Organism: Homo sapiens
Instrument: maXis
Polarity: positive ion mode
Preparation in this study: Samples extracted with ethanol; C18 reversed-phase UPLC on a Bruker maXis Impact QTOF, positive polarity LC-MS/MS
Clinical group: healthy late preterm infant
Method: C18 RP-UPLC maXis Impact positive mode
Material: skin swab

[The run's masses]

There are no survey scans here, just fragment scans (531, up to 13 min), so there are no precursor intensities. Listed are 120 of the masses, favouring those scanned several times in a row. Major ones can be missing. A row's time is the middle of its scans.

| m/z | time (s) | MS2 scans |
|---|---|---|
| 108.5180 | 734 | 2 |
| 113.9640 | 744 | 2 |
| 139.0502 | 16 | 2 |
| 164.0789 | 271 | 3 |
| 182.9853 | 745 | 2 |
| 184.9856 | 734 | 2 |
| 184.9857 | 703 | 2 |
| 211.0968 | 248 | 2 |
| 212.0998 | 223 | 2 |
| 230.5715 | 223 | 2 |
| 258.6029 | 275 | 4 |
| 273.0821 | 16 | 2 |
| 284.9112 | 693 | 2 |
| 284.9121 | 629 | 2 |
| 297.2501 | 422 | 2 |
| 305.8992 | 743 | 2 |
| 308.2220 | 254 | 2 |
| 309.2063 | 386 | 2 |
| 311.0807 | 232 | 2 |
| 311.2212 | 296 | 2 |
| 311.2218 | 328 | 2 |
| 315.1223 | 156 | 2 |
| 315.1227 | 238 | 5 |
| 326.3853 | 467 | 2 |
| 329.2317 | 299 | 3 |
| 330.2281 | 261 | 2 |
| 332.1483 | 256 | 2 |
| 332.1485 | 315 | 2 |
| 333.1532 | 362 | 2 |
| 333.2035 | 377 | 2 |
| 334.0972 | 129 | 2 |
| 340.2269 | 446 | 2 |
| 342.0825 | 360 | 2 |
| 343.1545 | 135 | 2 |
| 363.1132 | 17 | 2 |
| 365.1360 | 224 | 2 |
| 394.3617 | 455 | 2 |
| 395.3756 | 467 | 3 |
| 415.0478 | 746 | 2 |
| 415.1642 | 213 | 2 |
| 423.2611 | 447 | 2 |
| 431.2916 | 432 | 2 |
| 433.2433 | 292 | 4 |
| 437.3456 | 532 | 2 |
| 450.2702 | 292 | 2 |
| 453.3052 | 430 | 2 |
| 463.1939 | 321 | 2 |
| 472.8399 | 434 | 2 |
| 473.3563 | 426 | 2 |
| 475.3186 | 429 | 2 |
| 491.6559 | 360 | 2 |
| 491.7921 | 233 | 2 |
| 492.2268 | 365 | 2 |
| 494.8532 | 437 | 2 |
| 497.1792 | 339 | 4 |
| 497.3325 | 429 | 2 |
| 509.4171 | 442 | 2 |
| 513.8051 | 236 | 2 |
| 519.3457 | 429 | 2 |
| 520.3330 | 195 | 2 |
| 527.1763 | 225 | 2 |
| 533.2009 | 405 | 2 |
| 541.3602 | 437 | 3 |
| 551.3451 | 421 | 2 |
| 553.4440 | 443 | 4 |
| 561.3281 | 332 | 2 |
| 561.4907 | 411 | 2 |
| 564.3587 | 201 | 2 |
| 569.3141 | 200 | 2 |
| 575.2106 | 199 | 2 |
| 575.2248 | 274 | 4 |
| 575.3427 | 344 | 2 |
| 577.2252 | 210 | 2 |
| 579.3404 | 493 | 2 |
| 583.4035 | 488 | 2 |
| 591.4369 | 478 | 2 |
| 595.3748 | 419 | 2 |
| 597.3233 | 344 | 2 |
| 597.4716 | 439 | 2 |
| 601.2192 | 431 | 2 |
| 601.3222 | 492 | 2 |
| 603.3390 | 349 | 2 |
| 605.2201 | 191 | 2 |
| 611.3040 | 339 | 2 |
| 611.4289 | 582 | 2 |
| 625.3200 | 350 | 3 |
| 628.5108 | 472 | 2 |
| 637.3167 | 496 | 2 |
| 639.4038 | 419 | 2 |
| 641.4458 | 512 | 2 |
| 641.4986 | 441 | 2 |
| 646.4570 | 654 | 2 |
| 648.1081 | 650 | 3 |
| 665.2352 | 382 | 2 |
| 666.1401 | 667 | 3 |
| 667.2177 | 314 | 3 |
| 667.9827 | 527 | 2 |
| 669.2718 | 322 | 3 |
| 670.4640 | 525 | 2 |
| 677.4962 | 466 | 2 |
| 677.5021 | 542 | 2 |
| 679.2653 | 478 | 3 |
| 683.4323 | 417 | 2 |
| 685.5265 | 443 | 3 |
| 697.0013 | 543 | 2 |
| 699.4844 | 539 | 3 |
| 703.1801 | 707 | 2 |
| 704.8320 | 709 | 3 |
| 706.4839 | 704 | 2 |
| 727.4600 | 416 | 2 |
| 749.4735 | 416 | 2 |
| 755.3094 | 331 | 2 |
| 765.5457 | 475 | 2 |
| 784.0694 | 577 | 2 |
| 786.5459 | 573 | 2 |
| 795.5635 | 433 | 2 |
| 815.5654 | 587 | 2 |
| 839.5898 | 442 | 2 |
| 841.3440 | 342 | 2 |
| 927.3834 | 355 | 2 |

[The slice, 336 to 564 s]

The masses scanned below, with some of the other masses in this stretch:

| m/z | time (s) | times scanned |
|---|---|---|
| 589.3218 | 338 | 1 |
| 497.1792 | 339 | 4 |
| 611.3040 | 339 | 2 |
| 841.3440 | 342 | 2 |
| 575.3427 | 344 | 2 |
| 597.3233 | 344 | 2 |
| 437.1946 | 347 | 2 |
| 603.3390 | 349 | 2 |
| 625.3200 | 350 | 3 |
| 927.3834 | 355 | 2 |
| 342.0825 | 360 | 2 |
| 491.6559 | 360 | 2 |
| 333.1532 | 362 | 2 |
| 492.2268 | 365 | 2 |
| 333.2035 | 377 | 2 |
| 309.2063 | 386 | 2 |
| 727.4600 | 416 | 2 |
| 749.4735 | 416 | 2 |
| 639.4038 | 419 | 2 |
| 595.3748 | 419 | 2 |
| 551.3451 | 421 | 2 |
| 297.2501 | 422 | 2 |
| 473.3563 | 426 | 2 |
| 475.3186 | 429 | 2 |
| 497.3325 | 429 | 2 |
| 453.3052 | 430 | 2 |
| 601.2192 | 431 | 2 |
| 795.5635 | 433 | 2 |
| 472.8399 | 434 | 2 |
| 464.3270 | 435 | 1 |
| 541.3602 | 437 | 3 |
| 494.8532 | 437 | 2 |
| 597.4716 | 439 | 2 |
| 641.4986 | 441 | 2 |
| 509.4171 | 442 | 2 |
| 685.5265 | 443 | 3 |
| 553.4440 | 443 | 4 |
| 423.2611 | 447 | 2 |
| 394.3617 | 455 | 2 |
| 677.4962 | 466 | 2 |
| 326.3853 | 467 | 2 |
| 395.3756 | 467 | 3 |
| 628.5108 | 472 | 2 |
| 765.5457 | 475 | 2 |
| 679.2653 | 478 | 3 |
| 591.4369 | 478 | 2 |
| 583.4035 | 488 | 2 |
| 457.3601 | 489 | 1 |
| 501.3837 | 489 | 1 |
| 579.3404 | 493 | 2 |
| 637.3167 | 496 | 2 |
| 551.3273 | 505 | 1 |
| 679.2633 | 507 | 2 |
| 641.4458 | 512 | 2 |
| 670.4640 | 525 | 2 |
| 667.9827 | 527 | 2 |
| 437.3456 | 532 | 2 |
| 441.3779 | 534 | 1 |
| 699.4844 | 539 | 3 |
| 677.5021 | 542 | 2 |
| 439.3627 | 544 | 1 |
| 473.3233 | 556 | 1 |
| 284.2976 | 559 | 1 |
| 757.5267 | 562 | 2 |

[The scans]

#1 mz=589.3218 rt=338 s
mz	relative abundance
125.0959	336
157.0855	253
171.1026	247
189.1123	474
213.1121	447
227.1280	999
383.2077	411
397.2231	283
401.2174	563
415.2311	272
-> Assigned ions: 401.2174 C20H33O8+, 383.2077 C20H31O7+, 227.1280 C12H19O4+, 213.1121 C11H17O4+, 189.1123 C9H17O4+, 125.0959 C8H13O+. Tentative composition C29H49O12+.

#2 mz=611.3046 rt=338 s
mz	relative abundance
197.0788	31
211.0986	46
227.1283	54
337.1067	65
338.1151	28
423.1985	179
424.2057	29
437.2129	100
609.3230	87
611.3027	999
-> Tentative composition C29H48NaO12+.

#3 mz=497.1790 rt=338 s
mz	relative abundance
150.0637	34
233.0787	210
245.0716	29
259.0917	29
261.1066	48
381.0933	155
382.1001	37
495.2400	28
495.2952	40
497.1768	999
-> Ion C25H30NaO9+, likely [M+Na]+ of C25H30O9; structure open.

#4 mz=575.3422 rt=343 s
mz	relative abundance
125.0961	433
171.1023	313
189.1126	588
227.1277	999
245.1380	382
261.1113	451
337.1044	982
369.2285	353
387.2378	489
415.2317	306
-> Peaks explained: 387.2378 C20H35O7+, 261.1113 C15H17O4+, 227.1277 C12H19O4+, 189.1126 C9H17O4+. Tentative composition C29H51O11+.

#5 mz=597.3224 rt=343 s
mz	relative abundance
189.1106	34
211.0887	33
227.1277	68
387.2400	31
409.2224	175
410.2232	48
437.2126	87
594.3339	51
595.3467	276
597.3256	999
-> Ion formula C29H50NaO11+; adduct and structure open.

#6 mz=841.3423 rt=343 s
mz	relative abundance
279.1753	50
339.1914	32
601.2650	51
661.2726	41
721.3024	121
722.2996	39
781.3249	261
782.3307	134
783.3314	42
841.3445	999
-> Precursor loses C2H4O2 to 781.3249, C6H12O6 to 661.2726.

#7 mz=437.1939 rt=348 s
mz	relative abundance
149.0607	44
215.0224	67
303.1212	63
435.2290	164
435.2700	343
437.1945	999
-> Tentative composition C24H30NaO6+. A better scan would help confirm this.

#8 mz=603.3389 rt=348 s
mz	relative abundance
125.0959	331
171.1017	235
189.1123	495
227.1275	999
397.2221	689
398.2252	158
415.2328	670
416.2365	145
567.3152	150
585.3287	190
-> Precursor loses H2O to 585.3287, 2 H2O to 567.3152. Assigned product ions: 397.2221 C21H33O7+, 227.1275 C12H19O4+. Tentative composition C30H51O12+.

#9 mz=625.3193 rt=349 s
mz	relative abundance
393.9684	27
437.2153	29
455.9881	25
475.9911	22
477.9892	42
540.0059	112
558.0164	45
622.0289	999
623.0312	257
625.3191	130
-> Tentative composition C30H50NaO12+. A better scan would help confirm this. Some main peaks are unassigned, so the spectrum may be mixed.

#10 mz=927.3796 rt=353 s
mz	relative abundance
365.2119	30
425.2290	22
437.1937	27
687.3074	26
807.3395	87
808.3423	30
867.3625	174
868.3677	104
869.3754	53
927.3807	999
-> Precursor loses C2H4O2 to 867.3625.

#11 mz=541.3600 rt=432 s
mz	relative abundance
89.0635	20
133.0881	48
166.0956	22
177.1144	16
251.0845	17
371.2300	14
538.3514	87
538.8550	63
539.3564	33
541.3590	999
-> Tentative composition C26H53O11+. The call may need more than this one scan.

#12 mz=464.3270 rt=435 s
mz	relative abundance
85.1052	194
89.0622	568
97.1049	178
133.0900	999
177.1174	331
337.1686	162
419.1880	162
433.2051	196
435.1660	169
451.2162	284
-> Tentative composition C29H42N3O2+.

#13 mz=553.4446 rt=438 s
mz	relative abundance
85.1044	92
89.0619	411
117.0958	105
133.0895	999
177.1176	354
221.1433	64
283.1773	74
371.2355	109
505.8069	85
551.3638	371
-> Tentative composition C28H61N2O8+. This ion alone may not settle the call. Some main peaks are unassigned, so the spectrum may be mixed.

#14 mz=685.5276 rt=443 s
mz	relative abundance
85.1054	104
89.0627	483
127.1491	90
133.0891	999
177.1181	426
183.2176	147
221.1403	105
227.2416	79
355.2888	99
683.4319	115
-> Low-mass fragments fit 127.1491 C9H19+.

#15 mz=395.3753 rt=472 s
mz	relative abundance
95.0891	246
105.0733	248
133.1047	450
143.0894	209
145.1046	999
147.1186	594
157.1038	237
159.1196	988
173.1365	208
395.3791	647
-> No confident match or formula.

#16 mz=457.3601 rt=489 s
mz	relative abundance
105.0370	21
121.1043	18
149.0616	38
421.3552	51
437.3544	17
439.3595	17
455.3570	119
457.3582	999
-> Tentative composition C30H47O3+. The selected precursor is its M+2 isotope peak.

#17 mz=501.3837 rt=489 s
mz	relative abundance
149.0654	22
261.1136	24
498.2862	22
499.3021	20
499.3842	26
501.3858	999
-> Tentative composition C30H52NaO4+. The selected precursor is its M+2 isotope peak.

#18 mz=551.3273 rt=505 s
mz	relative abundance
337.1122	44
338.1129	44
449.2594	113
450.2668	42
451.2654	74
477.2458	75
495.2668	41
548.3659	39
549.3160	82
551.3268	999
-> Precursor loses C4H8 to 495.2668. Tentative composition C33H44FN2O4+. A better scan would help confirm this.
Possible structures for C33H43FN2O4 [M+H]+ (probability):
Cc1nc2c(cc(C3CCC(C)(C)CC3)n2C)c(-c2cc(F)c3c(c2C)CCCO3)c1C(OC(C)(C)C)C(=O)O 0.27
not listed 0.73

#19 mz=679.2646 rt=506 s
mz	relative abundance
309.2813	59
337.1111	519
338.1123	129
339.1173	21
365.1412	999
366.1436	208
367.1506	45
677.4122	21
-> Formula candidates: C33H43O15+, score 0.13.

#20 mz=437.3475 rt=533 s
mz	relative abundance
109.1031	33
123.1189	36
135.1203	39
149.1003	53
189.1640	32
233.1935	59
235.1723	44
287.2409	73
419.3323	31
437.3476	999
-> Tentative composition C30H45O2+. A better scan would help confirm this.

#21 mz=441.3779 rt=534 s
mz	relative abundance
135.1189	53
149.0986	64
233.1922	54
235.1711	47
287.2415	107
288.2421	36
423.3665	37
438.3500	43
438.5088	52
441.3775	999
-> Precursor loses H2O to 423.3665. Tentative composition C30H49O2+. A better scan would help confirm this.
Possible structures for C30H48O2 [M+H]+ (probability):
11-oxo-alpha-amyrin, CC1CCC2(C)CCC3(C)C(=CC(=O)C4C5(C)CCC(O)C(C)(C)C5CCC43C)C2C1C 0.11
11-oxo-beta-amyrin, CC1(C)CCC2(C)CCC3(C)C(=CC(=O)C4C5(C)CCC(O)C(C)(C)C5CCC43C)C2C1 0.09
not listed 0.80

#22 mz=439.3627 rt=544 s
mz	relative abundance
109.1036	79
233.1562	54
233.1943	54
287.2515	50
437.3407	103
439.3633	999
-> Ion formula C30H47O2+; adduct and structure open. A better scan would help confirm this.

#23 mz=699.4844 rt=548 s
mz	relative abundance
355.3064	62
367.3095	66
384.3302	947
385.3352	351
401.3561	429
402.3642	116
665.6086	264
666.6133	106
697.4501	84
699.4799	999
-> Tentatively the lipid PC 30:4 (C38H68NO8P, [M+H]+). The selected precursor is its M+1 isotope peak.

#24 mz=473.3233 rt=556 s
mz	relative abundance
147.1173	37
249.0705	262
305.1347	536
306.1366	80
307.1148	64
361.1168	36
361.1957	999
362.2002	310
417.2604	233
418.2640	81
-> Precursor loses C4H8 to 417.2604. Tentative composition C29H46O3P+. A better scan would help confirm this.
Possible structures for C29H45O3P [M+H]+ (probability):
CC(C)(C)c1ccc(OP(C)(=O)Oc2ccc(C(C)(C)C)cc2C(C)(C)C)c(C(C)(C)C)c1 0.13
bis(2,4-ditert-butylphenyl) methyl phosphite, COP(Oc1ccc(C(C)(C)C)cc1C(C)(C)C)Oc1ccc(C(C)(C)C)cc1C(C)(C)C 0.07
Cc1cc(C(C)(C)C)c(OP(O)Oc2ccc(C(C)(C)C)cc2C(C)(C)C)c(C(C)(C)C)c1 0.06
not listed 0.74

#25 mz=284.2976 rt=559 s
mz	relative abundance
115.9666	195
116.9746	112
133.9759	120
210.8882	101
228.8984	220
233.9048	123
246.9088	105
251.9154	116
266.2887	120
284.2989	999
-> Precursor loses H2O to 266.2887. Ion formula C18H38NO+; adduct and structure open. A better scan would help confirm this.

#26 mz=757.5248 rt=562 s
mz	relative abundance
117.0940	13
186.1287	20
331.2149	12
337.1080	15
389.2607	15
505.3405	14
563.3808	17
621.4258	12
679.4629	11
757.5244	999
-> Tentative composition C42H75N2NaO6P+. This ion alone may not settle the call.

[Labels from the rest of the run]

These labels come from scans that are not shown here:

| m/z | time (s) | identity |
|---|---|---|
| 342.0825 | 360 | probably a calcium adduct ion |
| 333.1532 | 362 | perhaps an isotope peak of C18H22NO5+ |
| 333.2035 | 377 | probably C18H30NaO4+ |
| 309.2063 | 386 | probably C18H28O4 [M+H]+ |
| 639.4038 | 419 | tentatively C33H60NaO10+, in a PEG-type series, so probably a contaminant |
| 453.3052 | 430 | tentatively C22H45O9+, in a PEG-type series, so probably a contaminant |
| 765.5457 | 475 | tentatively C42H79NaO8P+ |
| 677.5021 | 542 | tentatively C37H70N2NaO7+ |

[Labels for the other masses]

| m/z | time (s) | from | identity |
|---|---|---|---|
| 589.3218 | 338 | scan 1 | tentatively C29H49O12+ |
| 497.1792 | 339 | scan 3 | probably C25H30O9 [M+Na]+ |
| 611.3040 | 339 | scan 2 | tentatively C29H48NaO12+ |
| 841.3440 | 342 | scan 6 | not assigned |
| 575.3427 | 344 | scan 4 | tentatively C29H51O11+ |
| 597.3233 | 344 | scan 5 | C29H50NaO11+ |
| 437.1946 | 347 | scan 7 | tentatively C24H30NaO6+ |
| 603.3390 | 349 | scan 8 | tentatively C30H51O12+ |
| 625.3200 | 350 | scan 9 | tentatively C30H50NaO12+ (the spectrum may be mixed) |
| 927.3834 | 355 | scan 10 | not assigned |
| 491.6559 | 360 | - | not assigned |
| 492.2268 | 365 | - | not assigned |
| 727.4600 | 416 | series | probably an ethoxylated polymer, one of a series with steps of C2H4O |
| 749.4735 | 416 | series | probably an ethoxylated polymer, one of a series with steps of C2H4O |
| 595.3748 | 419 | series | probably an ethoxylated polymer, one of a series with steps of C2H4O |
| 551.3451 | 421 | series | probably an ethoxylated polymer, one of a series with steps of C2H4O |
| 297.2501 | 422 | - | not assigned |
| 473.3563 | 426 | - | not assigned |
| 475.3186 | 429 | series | probably an ethoxylated polymer, one of a series with steps of C2H4O |
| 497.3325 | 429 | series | probably an ethoxylated polymer, one of a series with steps of C2H4O |
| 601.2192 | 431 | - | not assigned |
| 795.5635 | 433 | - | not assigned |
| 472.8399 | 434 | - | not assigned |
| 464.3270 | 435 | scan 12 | tentatively C29H42N3O2+ |
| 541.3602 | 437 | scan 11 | tentatively C26H53O11+, in a PEG-type series, so probably a contaminant |
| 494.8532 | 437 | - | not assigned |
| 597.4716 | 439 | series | probably an ethoxylated polymer, one of a series with steps of C2H4O |
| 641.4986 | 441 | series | probably an ethoxylated polymer, one of a series with steps of C2H4O |
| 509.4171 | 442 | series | probably an ethoxylated polymer, one of a series with steps of C2H4O |
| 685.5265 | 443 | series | probably an ethoxylated polymer, one of a series with steps of C2H4O |
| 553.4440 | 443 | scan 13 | tentatively C28H61N2O8+ (the spectrum may be mixed) |
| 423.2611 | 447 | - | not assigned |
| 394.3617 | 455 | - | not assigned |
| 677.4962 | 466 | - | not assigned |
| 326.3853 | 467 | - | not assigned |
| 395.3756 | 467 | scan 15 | not assigned |
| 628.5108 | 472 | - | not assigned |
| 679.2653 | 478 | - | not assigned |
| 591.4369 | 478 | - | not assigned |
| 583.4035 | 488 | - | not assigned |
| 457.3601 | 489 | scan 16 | perhaps an isotope peak of C30H47O3+ |
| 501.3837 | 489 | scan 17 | perhaps an isotope peak of C30H52NaO4+ |
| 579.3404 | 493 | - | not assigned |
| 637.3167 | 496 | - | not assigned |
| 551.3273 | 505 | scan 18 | tentatively C33H44FN2O4+ |
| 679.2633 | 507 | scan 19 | not assigned |
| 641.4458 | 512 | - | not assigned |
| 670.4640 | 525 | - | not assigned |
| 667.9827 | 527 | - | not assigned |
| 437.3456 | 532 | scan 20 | tentatively C30H45O2+ |
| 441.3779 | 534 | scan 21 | tentatively C30H49O2+ |
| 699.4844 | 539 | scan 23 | perhaps an isotope peak of C38H69NO8P+ |
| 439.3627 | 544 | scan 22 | probably C30H47O2+ |
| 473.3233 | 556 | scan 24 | tentatively C29H46O3P+ |
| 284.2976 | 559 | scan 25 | probably C18H38NO+ |
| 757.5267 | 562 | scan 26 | tentatively C42H75N2NaO6P+ |